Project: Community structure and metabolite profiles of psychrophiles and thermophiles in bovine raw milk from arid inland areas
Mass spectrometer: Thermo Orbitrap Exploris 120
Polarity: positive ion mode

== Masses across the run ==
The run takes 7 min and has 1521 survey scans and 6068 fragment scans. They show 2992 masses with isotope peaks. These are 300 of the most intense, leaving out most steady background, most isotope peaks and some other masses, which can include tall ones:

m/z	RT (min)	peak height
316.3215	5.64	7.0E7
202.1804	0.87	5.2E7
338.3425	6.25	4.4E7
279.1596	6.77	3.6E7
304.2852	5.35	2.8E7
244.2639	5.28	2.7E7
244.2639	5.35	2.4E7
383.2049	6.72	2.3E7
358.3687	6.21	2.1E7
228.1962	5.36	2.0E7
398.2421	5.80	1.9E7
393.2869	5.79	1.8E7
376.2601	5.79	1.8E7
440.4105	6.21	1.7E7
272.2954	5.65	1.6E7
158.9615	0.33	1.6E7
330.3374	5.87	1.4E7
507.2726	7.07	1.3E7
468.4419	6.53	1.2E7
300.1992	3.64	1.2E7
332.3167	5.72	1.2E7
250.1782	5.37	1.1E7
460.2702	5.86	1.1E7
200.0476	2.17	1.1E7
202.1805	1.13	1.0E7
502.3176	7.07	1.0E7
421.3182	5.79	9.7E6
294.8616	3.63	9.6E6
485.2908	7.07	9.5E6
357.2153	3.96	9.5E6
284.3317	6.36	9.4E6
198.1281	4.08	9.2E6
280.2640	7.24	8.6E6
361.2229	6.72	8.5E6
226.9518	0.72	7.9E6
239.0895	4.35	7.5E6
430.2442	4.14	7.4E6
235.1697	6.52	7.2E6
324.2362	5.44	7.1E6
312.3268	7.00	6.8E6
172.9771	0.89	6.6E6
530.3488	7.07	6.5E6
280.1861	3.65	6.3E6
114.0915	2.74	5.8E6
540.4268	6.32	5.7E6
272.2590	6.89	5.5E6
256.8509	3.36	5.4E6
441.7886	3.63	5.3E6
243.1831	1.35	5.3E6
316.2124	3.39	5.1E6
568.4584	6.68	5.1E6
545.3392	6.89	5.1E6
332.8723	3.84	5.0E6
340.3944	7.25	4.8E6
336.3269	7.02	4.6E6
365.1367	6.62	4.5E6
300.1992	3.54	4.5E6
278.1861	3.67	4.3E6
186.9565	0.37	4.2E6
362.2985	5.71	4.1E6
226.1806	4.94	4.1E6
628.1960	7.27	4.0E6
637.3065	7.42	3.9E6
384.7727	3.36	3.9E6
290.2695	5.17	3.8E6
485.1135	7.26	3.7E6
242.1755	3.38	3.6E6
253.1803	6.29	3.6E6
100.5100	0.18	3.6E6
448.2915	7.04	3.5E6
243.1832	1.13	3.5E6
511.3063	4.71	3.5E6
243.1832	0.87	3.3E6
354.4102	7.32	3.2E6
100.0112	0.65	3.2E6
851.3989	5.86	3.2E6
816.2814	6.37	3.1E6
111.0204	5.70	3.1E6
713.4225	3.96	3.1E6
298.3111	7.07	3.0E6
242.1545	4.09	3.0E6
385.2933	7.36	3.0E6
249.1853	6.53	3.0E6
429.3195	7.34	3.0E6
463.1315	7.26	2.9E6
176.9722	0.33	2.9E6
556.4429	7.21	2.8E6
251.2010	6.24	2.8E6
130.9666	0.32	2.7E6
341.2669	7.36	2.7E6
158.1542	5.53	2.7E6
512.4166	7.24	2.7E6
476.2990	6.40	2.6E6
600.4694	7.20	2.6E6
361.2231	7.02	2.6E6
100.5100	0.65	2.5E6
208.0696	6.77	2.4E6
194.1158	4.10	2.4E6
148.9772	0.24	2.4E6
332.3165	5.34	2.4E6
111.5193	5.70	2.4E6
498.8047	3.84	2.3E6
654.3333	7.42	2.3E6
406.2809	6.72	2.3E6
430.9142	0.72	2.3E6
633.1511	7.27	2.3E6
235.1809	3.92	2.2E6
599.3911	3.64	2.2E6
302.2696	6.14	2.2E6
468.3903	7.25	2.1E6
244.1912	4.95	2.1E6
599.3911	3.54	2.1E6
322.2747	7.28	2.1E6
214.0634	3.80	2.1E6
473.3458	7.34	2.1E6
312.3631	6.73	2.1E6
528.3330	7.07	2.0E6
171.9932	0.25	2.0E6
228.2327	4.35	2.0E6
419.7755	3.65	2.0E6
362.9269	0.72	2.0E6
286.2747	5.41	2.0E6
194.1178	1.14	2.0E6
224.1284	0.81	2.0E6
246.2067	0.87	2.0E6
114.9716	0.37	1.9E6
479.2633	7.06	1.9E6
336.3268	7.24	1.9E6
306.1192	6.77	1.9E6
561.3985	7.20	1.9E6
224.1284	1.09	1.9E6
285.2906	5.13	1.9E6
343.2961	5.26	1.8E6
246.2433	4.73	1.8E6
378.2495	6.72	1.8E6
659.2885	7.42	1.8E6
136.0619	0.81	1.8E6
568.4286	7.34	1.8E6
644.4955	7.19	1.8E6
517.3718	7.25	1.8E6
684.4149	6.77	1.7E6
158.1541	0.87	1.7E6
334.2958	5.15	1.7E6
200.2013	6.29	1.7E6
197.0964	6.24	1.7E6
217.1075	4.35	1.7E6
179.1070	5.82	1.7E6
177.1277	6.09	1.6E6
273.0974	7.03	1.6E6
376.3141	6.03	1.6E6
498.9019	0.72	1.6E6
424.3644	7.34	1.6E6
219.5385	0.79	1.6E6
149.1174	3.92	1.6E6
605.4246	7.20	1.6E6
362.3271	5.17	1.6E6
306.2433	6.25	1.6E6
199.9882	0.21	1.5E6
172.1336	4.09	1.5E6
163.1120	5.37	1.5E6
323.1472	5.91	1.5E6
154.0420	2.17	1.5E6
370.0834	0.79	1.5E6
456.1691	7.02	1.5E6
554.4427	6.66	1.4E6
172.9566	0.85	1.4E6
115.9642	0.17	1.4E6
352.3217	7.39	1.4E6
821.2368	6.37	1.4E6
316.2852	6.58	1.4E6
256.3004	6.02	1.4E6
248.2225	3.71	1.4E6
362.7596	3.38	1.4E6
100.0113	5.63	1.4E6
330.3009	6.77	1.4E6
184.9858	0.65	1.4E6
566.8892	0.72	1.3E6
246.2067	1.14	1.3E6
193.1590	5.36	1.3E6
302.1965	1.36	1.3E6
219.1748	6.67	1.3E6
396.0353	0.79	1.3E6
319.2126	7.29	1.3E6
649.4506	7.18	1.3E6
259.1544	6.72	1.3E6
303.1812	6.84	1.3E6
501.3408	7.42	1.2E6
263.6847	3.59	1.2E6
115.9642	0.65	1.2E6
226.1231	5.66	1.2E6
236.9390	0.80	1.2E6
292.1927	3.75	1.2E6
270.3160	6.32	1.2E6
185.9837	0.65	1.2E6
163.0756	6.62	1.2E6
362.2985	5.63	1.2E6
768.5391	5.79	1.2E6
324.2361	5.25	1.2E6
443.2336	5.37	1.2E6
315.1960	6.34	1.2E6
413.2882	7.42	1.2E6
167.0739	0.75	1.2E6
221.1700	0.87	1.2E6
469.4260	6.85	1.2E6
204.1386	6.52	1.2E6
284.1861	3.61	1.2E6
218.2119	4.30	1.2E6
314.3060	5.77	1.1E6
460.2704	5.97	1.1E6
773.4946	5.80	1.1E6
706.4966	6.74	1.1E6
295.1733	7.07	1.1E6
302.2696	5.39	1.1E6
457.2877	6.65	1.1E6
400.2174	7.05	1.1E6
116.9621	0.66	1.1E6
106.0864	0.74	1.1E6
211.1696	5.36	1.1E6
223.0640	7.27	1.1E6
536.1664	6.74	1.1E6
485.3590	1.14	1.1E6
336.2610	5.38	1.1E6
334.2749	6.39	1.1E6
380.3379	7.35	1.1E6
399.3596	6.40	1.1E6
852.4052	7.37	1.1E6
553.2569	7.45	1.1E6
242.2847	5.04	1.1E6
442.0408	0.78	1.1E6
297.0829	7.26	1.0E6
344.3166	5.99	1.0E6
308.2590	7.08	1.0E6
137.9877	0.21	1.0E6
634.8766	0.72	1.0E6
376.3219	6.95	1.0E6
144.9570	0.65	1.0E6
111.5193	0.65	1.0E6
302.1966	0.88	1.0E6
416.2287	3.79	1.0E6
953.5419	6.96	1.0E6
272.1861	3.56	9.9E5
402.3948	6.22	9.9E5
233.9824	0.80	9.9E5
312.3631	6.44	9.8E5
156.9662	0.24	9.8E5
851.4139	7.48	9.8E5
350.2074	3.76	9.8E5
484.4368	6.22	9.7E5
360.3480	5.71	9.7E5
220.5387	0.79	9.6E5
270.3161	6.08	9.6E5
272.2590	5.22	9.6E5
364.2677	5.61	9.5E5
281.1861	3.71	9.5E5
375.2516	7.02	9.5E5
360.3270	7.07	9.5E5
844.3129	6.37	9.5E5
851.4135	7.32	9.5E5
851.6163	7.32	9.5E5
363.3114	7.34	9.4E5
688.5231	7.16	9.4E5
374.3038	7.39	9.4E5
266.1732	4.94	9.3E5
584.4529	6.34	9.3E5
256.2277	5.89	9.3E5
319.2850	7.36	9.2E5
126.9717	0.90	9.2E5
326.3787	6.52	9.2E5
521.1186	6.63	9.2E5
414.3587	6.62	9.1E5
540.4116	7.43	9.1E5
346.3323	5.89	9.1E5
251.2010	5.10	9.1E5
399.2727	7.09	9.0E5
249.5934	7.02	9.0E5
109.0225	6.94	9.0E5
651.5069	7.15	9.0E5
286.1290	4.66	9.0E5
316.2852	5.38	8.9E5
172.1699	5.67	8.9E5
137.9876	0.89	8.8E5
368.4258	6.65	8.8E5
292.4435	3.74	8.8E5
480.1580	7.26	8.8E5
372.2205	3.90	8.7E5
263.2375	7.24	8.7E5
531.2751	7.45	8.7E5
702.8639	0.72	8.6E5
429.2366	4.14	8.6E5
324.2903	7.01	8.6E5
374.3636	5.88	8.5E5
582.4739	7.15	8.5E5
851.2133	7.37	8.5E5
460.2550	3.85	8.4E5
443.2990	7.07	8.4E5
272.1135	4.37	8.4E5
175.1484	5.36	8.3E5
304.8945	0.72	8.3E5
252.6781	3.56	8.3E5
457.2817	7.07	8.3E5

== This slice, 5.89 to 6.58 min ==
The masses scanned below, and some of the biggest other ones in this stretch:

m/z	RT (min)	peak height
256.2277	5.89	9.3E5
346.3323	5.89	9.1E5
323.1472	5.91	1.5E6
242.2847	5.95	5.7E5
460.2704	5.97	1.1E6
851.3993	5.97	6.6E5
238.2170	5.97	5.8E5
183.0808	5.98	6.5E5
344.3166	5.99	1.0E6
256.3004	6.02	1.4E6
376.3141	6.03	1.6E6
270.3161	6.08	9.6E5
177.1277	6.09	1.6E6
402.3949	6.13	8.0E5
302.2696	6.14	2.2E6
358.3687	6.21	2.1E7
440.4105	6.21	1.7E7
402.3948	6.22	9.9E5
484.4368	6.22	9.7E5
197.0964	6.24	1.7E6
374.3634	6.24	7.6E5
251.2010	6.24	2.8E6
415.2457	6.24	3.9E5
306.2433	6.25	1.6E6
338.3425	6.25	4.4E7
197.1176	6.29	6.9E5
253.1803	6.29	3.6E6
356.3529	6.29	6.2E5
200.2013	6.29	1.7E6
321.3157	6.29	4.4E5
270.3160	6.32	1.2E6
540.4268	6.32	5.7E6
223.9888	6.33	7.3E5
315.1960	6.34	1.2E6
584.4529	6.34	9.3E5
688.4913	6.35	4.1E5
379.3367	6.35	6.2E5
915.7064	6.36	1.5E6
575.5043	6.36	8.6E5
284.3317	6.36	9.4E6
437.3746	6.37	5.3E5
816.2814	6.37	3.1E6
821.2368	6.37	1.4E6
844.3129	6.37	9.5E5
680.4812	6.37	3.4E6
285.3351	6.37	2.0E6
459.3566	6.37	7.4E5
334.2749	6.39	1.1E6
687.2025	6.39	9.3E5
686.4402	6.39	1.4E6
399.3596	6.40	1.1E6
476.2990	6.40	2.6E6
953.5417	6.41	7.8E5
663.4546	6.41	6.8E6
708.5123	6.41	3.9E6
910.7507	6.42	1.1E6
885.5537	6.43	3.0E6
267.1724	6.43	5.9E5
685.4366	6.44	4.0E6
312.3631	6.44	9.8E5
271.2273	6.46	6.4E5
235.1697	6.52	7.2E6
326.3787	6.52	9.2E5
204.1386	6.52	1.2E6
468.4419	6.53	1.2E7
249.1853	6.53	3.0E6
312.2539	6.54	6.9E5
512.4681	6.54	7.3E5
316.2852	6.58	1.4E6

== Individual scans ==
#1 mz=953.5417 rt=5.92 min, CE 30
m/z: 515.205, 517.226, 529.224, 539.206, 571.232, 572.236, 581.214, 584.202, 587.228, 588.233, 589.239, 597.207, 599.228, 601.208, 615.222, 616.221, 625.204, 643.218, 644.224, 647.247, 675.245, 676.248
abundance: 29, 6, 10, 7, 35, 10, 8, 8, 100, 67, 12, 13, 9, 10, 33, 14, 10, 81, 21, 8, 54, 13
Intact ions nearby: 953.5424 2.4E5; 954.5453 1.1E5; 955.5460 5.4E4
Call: Tentative composition C56H74N4NaO8+. This ion alone may not settle the call. Estimated probability 0.65.
Peak assignments:
  647.247 = C35H36N4NaO7+
  643.218 = C35H32N4NaO7+
  615.222 = C34H32N4NaO6+

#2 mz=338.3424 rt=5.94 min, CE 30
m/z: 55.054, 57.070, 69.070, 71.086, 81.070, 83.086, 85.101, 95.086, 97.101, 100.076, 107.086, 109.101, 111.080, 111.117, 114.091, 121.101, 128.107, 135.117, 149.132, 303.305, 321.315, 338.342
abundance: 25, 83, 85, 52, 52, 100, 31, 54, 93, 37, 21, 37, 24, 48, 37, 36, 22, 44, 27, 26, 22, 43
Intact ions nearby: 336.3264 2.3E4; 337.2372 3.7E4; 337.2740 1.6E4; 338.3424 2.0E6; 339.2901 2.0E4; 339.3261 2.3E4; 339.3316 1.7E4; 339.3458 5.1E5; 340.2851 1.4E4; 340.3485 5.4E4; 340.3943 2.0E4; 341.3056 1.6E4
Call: Ion C22H44NO+, likely [M+H]+ of C22H43NO; structure open. Estimated probability 0.94. Class: Fatty Acyls.
Peak assignments:
  338.342 = precursor
  321.315 = C22H41O+ (loss of NH3)
  303.305 = C22H39+ (loss of H2O + NH3)
  149.132 = C11H17+
  135.117 = C10H15+
  128.107 = C7H14NO+
  121.101 = C9H13+
  114.091 = C6H12NO+
  111.117 = C8H15+
  111.080 = C7H11O+
  109.101 = C8H13+
  107.086 = C8H11+
  100.076 = C5H10NO+
  97.101 = C7H13+
  95.086 = C7H11+
  85.101 = C6H13+
  83.086 = C6H11+
  81.070 = C6H9+
  71.086 = C5H11+
  69.070 = C5H9+
  57.070 = C4H9+
  55.054 = C4H7+

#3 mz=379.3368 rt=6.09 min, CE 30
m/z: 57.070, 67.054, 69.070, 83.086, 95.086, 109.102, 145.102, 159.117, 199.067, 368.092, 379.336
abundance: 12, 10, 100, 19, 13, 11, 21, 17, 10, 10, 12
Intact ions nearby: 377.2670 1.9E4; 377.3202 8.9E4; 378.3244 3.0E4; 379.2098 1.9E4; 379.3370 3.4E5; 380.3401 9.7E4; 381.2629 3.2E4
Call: The ion is C28H43+. Estimated probability 0.99.
Peak assignments:
  379.336 = precursor
  159.117 = C12H15+
  145.102 = C11H13+
  109.102 = C8H13+
  95.086 = C7H11+
  83.086 = C6H11+
  69.070 = C5H9+
  67.054 = C5H7+
  57.070 = C4H9+

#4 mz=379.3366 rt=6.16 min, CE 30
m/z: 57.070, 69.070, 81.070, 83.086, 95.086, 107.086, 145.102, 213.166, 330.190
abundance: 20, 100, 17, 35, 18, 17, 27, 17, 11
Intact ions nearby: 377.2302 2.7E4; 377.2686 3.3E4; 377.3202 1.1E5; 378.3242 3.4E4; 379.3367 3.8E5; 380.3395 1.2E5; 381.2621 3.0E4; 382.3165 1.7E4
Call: The ion is C28H43+. Estimated probability 0.99.
Peak assignments:
  145.102 = C11H13+
  107.086 = C8H11+
  95.086 = C7H11+
  83.086 = C6H11+
  81.070 = C6H9+
  69.070 = C5H9+
  57.070 = C4H9+

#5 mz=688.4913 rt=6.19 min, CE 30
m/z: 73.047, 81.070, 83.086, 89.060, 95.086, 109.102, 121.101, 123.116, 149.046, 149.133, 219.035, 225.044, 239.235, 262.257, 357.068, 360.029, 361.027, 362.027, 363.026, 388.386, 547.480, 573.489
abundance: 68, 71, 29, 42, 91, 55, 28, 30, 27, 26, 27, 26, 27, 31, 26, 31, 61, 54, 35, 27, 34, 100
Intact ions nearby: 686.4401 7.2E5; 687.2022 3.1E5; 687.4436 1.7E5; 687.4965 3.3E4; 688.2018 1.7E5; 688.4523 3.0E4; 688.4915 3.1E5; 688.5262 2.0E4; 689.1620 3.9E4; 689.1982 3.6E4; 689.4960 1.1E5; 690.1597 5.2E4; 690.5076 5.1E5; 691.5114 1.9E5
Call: The ion is C37H71NO8P+. Estimated probability 0.91.
Peak assignments:
  149.133 = C11H17+
  123.116 = C9H15+
  121.101 = C9H13+
  109.102 = C8H13+
  95.086 = C7H11+
  83.086 = C6H11+
  81.070 = C6H9+

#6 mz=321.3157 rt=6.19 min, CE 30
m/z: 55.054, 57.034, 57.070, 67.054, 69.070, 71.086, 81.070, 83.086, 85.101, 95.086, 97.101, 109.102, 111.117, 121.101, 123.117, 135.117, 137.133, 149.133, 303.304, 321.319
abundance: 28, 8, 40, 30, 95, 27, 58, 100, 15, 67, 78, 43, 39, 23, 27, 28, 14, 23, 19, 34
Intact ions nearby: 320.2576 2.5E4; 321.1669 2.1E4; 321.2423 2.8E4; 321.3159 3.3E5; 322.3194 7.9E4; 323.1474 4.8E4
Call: This mass peaks at the same time as that of scan 2, and the two masses fit one molecule, C22H43NO, as [M+H]+ there and [M+H-NH3]+ here. So this ion is probably C22H41O+.
Peak assignments:
  321.319 = precursor
  303.304 = C22H39+ (loss of H2O)
  149.133 = C11H17+
  137.133 = C10H17+
  135.117 = C10H15+
  123.117 = C9H15+
  121.101 = C9H13+
  111.117 = C8H15+
  109.102 = C8H13+
  97.101 = C7H13+
  95.086 = C7H11+
  85.101 = C6H13+
  83.086 = C6H11+
  81.070 = C6H9+
  71.086 = C5H11+
  69.070 = C5H9+
  67.054 = C5H7+
  57.070 = C4H9+
  57.034 = C3H5O+
  55.054 = C4H7+

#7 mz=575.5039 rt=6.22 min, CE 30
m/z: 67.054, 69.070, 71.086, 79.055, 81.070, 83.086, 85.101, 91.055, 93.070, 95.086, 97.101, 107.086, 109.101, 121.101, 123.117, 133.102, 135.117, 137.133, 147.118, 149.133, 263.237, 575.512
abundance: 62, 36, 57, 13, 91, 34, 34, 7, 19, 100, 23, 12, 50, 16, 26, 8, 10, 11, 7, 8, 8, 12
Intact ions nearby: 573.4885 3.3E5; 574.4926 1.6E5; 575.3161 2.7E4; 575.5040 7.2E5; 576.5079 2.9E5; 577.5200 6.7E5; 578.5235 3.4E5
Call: The ion is C37H67O4+. Estimated probability 1.00.
Peak assignments:
  263.237 = C18H31O+
  149.133 = C11H17+
  147.118 = C11H15+
  137.133 = C10H17+
  135.117 = C10H15+
  133.102 = C10H13+
  123.117 = C9H15+
  121.101 = C9H13+
  109.101 = C8H13+
  107.086 = C8H11+
  97.101 = C7H13+
  95.086 = C7H11+
  93.070 = C7H9+
  91.055 = C7H7+
  85.101 = C6H13+
  83.086 = C6H11+
  81.070 = C6H9+
  79.055 = C6H7+
  71.086 = C5H11+
  69.070 = C5H9+
  67.054 = C5H7+

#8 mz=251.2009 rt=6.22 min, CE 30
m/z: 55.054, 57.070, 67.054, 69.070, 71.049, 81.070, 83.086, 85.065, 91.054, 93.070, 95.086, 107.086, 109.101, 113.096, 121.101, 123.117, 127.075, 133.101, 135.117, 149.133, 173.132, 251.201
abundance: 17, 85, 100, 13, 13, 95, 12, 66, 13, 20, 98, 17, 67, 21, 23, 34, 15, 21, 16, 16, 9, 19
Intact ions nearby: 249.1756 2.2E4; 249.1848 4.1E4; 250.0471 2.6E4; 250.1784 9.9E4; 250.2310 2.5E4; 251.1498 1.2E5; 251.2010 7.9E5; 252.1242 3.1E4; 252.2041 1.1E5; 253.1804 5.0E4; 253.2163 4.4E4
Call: The ion is C16H27O2+. Estimated probability 1.00.
Peak assignments:
  251.201 = precursor
  149.133 = C11H17+
  135.117 = C10H15+
  133.101 = C10H13+
  127.075 = C7H11O2+
  123.117 = C9H15+
  121.101 = C9H13+
  113.096 = C7H13O+
  109.101 = C8H13+
  107.086 = C8H11+
  95.086 = C7H11+
  93.070 = C7H9+
  91.054 = C7H7+
  85.065 = C5H9O+
  83.086 = C6H11+
  81.070 = C6H9+
  71.049 = C4H7O+
  69.070 = C5H9+
  67.054 = C5H7+
  57.070 = C4H9+
  55.054 = C4H7+

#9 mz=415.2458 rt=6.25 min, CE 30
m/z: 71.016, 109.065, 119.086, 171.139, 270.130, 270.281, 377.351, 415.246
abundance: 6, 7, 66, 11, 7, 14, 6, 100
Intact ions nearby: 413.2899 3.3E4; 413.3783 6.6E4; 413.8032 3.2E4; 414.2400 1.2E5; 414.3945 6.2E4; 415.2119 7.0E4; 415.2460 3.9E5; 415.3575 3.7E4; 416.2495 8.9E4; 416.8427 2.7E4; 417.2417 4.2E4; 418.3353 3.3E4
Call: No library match. Formula: undetermined. Low-mass fragments fit 171.139 C10H19O2+, 119.086 C9H11+, 109.065 C7H9O+.

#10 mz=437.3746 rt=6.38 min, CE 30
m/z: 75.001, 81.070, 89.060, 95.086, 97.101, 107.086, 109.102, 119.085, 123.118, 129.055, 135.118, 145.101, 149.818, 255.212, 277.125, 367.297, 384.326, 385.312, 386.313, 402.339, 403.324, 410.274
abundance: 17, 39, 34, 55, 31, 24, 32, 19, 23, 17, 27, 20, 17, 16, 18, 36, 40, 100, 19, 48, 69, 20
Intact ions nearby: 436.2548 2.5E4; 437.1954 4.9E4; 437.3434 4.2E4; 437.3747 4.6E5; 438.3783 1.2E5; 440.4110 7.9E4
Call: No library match. Formula: undetermined. Low-mass fragments fit 145.101 C11H13+, 135.118 C10H15+, 129.055 C6H9O3+, 123.118 C9H15+, 119.085 C9H11+, 109.102 C8H13+, 107.086 C8H11+, 97.101 C7H13+, 95.086 C7H11+, 89.060 C4H9O2+, 81.070 C6H9+.

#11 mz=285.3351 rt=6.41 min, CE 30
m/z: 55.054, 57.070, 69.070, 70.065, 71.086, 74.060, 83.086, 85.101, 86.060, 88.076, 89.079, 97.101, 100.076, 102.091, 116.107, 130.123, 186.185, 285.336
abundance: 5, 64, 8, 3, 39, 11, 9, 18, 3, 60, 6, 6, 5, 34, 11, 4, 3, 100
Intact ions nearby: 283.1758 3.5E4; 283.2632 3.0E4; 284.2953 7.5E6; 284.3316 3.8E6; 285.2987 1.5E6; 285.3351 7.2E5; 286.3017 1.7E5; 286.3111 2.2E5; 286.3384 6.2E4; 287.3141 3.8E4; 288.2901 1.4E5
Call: The ion is C19H42N+. The selected precursor is its M+1 isotope peak. Estimated probability 0.97. The spectrum may be mixed.

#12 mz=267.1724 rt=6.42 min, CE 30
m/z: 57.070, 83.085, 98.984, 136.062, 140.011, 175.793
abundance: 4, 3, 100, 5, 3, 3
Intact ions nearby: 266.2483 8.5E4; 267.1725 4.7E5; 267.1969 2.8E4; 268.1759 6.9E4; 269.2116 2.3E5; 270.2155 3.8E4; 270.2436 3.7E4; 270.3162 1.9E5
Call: [M+H]+ of C12H27O4P; a weak lead is Tributyl phosphate, CCCCOP(=O)(OCCCC)OCCCC or something close to it. Estimated probability 0.59. Class: Organic phosphoric acids and derivatives.
Peak assignments:
  98.984 = H4O4P+
Structure candidates for C12H27O4P [M+H]+, most likely first:
  Tributyl phosphate, CCCCOP(=O)(OCCCC)OCCCC (0.46)
  Triisobutyl phosphate, CC(C)COP(=O)(OCC(C)C)OCC(C)C (0.13)
  not listed (0.41)

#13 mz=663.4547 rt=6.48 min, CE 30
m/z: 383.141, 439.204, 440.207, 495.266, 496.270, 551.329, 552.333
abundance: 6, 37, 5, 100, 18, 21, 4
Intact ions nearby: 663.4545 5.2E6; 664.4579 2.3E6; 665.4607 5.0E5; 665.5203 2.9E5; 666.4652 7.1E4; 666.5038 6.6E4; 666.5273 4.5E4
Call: [M+H]+ of C42H63O4P, probably Tris(2,4-di-tert-butylphenyl)phosphate, CC(C)(C)c1ccc(OP(=O)(Oc2ccc(C(C)(C)C)cc2C(C)(C)C)Oc2ccc(C(C)(C)C)cc2C(C)(C)C)c(C(C)(C)C)c1. Estimated probability 0.83.
Peak assignments:
  551.329 = C34H48O4P+
  495.266 = C30H40O4P+
  439.204 = C26H32O4P+
  383.141 = C22H24O4P+
Structure candidates for C42H63O4P [M+H]+, most likely first:
  Tris(2,4-di-tert-butylphenyl)phosphate, CC(C)(C)c1ccc(OP(=O)(Oc2ccc(C(C)(C)C)cc2C(C)(C)C)Oc2ccc(C(C)(C)C)cc2C(C)(C)C)c(C(C)(C)C)c1 (0.83)
  not listed (0.17)

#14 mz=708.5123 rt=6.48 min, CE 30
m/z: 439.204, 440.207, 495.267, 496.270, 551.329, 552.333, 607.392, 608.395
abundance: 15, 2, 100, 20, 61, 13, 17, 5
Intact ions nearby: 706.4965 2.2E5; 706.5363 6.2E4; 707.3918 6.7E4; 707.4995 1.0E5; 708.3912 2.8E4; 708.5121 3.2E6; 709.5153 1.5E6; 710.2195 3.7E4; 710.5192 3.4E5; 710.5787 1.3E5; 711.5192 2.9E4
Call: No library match. Candidate ion formulas, none certain: C44H71NO4P+, score 0.29.

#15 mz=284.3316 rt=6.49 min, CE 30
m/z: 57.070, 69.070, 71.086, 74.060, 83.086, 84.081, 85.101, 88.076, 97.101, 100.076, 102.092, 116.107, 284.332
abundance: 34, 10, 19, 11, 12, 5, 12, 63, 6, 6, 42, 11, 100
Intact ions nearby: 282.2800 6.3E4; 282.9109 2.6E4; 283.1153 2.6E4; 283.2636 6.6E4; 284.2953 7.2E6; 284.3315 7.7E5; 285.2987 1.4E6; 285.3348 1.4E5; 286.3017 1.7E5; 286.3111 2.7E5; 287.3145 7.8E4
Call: Tentative composition C19H42N+. The spectrum may be mixed.

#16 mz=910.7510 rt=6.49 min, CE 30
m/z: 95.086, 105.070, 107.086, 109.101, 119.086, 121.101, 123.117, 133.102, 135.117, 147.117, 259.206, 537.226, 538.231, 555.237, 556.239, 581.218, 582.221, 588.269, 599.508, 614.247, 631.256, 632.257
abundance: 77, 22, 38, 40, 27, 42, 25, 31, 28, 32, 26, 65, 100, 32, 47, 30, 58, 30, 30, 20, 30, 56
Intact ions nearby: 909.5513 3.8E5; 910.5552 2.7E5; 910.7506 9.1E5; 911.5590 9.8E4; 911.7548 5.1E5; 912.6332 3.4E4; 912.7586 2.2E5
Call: The ion is C57H100NO7+. Estimated probability 0.93.
Peak assignments:
  259.206 = C18H27O+
  147.117 = C11H15+
  135.117 = C10H15+
  133.102 = C10H13+
  123.117 = C9H15+
  121.101 = C9H13+
  119.086 = C9H11+
  109.101 = C8H13+
  107.086 = C8H11+
  105.070 = C8H9+
  95.086 = C7H11+

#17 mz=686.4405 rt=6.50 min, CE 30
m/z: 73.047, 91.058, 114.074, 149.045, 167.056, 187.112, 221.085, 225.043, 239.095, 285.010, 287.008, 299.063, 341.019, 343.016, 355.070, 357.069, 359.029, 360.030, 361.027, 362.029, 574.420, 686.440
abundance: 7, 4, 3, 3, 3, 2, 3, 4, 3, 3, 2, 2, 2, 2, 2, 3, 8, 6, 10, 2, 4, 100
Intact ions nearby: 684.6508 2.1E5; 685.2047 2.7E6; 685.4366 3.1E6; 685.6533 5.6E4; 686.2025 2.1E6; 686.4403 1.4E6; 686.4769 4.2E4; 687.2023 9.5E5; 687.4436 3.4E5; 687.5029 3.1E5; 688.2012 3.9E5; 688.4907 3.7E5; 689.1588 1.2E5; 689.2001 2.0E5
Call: Reads as siloxane background ion. Estimated probability 0.95. The spectrum may be mixed.

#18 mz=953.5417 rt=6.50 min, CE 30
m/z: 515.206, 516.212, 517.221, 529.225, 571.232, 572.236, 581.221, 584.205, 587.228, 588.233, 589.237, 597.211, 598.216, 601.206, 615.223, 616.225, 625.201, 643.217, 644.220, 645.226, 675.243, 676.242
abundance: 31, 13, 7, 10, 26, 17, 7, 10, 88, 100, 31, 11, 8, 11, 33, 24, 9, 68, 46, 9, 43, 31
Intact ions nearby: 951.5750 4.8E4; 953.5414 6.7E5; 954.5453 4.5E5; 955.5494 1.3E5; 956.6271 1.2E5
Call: Tentative composition C56H74N4NaO8+. This ion alone may not settle the call. Estimated probability 0.59.
Peak assignments:
  675.243 = C36H36N4NaO8+
  643.217 = C35H32N4NaO7+
  601.206 = C33H30N4NaO6+
  598.216 = C31H33N3NaO8+
  597.211 = C34H30N4NaO5+
  588.233 = C30H35N3NaO8+
  572.236 = C30H35N3NaO7+

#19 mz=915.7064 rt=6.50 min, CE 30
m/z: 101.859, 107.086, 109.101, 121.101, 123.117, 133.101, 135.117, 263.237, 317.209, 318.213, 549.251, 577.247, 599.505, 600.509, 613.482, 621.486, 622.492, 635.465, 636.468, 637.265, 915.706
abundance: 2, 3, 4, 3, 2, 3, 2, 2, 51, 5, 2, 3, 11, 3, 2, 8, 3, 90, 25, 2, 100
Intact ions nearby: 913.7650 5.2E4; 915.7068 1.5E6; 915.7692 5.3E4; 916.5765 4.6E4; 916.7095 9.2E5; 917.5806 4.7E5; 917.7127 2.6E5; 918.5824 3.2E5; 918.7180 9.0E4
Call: Tentative composition C57H96NaO7+. Estimated probability 0.68.
Peak assignments:
  915.706 = precursor
  635.465 = C39H64NaO5+
  599.505 = C39H67O4+
  317.209 = C18H30NaO3+
  109.101 = C8H13+

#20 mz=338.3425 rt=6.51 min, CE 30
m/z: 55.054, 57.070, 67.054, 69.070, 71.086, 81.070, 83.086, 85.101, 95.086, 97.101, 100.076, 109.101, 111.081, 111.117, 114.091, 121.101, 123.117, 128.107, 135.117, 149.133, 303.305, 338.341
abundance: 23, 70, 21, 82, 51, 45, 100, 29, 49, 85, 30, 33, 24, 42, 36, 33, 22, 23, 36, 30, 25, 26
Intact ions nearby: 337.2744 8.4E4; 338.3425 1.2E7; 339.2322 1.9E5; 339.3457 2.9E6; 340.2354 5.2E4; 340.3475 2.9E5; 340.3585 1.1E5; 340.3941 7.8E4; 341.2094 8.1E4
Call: Ion C22H44NO+, likely [M+H]+ of C22H43NO; structure open. Estimated probability 0.94. Class: Fatty Acyls.
Peak assignments:
  338.341 = precursor
  303.305 = C22H39+ (loss of H2O + NH3)
  149.133 = C11H17+
  135.117 = C10H15+
  128.107 = C7H14NO+
  123.117 = C9H15+
  121.101 = C9H13+
  114.091 = C6H12NO+
  111.117 = C8H15+
  111.081 = C7H11O+
  109.101 = C8H13+
  100.076 = C5H10NO+
  97.101 = C7H13+
  95.086 = C7H11+
  85.101 = C6H13+
  83.086 = C6H11+
  81.070 = C6H9+
  71.086 = C5H11+
  69.070 = C5H9+
  67.054 = C5H7+
  57.070 = C4H9+
  55.054 = C4H7+

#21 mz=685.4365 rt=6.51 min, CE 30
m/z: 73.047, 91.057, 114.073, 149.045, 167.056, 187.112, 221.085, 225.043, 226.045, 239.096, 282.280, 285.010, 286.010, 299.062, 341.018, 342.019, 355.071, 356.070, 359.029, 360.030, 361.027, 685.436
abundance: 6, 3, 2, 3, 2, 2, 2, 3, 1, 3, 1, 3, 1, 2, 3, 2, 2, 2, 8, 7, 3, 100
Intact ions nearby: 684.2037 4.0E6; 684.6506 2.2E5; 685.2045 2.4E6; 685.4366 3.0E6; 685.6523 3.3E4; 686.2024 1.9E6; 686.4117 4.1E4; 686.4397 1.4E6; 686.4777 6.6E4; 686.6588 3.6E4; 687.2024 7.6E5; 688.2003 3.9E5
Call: Reads as siloxane background ion. Estimated probability 0.95. The spectrum may be mixed.

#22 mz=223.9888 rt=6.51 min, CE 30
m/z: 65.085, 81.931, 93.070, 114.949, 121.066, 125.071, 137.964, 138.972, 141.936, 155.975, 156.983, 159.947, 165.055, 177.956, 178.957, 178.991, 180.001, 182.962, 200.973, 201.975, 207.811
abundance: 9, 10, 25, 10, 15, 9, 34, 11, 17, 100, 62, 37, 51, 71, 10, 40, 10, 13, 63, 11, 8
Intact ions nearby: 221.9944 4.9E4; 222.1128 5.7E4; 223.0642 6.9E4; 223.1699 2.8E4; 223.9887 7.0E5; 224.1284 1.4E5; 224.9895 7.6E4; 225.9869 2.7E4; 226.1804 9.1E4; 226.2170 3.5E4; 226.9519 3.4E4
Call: Reads as inorganic or metal-containing ion. Estimated probability 0.80.

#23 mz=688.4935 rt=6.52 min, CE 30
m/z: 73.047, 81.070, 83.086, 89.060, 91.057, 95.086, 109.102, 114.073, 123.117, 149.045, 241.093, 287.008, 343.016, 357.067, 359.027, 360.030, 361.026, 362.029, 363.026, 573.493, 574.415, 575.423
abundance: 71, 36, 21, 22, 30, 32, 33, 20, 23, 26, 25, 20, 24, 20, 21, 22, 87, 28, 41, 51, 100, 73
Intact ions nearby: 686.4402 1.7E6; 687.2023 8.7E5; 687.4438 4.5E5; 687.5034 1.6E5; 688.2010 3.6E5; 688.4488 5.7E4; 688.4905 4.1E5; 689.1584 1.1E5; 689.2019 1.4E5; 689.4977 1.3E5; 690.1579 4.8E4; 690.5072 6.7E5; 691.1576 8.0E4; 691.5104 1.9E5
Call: Tentative composition C37H71NO8P+. This scan alone may not settle the call. The spectrum may be mixed.

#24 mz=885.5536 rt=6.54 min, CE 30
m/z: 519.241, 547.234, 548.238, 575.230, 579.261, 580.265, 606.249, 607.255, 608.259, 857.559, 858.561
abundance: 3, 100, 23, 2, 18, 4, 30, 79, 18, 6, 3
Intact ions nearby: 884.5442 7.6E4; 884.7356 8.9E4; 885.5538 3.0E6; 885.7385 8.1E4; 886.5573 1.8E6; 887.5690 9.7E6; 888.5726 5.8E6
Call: [M+H]+ of C55H72N4O6; a weak lead is Pheophytin-b, C=Cc1c(C)c2cc3nc(c4c5[nH]c(cc6nc(cc1[nH]2)C(C=O)=C6CC)c(C)c5C(=O)C4C(=O)OC)C(CCC(=O)OCC=C(C)CCCC(C)CCCC(C)CCCC(C)C)C3C or something close to it. Estimated probability 0.65.
Peak assignments:
  857.559 = C54H73N4O5+ (loss of CO)
  607.255 = C35H35N4O6+
  606.249 = C35H34N4O6+•
  579.261 = C34H35N4O5+
  547.234 = C33H31N4O4+

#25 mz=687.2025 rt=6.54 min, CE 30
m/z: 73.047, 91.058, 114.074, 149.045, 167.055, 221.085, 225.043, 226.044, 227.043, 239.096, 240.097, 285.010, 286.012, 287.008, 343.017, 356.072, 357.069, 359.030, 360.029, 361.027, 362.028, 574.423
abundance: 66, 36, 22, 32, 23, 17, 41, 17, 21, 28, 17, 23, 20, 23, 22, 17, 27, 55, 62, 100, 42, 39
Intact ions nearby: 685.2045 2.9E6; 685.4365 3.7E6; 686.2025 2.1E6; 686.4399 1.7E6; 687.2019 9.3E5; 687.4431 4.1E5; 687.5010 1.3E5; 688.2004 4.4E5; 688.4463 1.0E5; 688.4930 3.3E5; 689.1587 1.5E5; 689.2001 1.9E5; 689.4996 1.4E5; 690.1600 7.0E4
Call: Reads as siloxane background ion. Estimated probability 0.95. The spectrum may be mixed.

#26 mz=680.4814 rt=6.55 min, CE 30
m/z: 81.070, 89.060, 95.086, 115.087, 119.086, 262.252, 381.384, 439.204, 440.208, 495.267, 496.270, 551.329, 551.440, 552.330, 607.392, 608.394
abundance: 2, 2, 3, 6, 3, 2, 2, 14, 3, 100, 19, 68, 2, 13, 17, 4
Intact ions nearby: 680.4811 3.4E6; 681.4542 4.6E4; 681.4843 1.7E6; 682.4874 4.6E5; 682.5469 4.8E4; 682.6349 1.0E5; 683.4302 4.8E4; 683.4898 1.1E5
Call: [M+NH4]+ of C42H63O4P; a weak lead is Tris(2,4-di-tert-butylphenyl)phosphate, CC(C)(C)c1ccc(OP(=O)(Oc2ccc(C(C)(C)C)cc2C(C)(C)C)Oc2ccc(C(C)(C)C)cc2C(C)(C)C)c(C(C)(C)C)c1 or something close to it. Estimated probability 0.65.
Peak assignments:
  607.392 = C38H56O4P+ (loss of C4H11N)
  551.329 = C34H48O4P+
  495.267 = C30H40O4P+
  439.204 = C26H32O4P+
Structure candidates for C42H63O4P [M+NH4]+, most likely first:
  Tris(2,4-di-tert-butylphenyl)phosphate, CC(C)(C)c1ccc(OP(=O)(Oc2ccc(C(C)(C)C)cc2C(C)(C)C)Oc2ccc(C(C)(C)C)cc2C(C)(C)C)c(C(C)(C)C)c1 (0.43)
  tris(3,5-ditert-butylphenyl) phosphate, CC(C)(C)c1cc(OP(=O)(Oc2cc(C(C)(C)C)cc(C(C)(C)C)c2)Oc2cc(C(C)(C)C)cc(C(C)(C)C)c2)cc(C(C)(C)C)c1 (0.05)
  not listed (0.52)

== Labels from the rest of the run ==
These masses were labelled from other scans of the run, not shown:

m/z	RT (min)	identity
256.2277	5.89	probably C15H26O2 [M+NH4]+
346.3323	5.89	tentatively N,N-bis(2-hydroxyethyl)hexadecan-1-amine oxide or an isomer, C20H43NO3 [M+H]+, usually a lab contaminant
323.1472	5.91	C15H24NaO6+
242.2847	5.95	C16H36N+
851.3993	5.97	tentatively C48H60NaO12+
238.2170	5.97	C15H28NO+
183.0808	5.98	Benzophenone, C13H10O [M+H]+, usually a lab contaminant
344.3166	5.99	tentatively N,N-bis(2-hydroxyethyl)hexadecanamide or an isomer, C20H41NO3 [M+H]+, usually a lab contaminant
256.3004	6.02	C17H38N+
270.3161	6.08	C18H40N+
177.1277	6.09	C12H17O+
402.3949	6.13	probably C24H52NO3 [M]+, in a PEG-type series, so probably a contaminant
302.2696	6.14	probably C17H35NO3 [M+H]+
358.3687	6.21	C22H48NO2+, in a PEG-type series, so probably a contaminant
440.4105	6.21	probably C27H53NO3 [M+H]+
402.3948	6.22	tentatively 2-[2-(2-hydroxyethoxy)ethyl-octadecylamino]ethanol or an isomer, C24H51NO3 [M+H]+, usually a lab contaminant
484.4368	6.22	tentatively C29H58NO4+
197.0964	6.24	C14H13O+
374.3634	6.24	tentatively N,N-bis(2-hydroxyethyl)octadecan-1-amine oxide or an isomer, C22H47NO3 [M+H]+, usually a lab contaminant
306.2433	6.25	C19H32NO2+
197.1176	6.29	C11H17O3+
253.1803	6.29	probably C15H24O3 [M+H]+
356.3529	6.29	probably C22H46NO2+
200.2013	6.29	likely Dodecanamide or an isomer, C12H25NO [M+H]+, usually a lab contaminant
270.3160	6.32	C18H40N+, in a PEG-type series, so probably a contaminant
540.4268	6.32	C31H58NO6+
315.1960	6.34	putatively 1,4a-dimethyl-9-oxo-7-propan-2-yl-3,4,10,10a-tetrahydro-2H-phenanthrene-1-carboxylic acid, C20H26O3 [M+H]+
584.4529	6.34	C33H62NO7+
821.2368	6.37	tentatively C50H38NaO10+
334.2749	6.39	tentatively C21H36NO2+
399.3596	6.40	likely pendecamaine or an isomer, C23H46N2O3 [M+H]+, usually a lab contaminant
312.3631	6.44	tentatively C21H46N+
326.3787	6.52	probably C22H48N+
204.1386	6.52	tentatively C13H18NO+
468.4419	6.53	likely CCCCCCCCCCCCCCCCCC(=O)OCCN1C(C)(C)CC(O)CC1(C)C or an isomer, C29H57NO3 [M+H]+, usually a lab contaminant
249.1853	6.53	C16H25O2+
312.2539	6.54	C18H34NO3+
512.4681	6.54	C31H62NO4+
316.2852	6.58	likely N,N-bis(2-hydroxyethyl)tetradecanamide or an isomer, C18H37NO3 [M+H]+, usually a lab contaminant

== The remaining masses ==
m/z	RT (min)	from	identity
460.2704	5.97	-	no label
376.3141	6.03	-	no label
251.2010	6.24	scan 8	C16H27O2+
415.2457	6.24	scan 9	no label
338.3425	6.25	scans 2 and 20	probably C22H43NO [M+H]+
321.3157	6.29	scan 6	C22H41O+
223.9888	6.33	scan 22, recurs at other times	probably an inorganic or metal-containing ion (perhaps background, or a peak's tail)
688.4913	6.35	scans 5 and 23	C37H71NO8P+
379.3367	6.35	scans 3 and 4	C28H43+
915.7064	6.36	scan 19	tentatively C57H96NaO7+
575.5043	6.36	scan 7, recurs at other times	C37H67O4+ (perhaps background, or a peak's tail)
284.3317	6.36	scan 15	tentatively C19H42N+ (the spectrum may be mixed)
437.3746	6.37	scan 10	no label
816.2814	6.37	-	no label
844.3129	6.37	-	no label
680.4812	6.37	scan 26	tentatively Tris(2,4-di-tert-butylphenyl)phosphate or an isomer, C42H63O4P [M+NH4]+, usually a lab contaminant
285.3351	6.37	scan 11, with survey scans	probably an isotope peak of 284.3317
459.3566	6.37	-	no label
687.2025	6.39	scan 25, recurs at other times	probably a siloxane background ion (perhaps background, or a peak's tail)
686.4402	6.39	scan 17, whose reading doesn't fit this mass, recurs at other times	no label (perhaps background, or a peak's tail)
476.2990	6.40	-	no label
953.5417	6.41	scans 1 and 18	tentatively C56H74N4NaO8+
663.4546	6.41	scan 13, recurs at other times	likely Tris(2,4-di-tert-butylphenyl)phosphate, C42H63O4P [M+H]+, usually a lab contaminant (perhaps background, or a peak's tail)
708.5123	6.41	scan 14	no label
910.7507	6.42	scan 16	C57H100NO7+
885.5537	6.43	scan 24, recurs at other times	tentatively Pheophytin-b or an isomer, C55H72N4O6 [M+H]+ (perhaps background, or a peak's tail)
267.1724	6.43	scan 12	tentatively Tributyl phosphate or an isomer, C12H27O4P [M+H]+, usually a lab contaminant
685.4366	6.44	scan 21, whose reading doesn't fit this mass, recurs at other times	no label (perhaps background, or a peak's tail)
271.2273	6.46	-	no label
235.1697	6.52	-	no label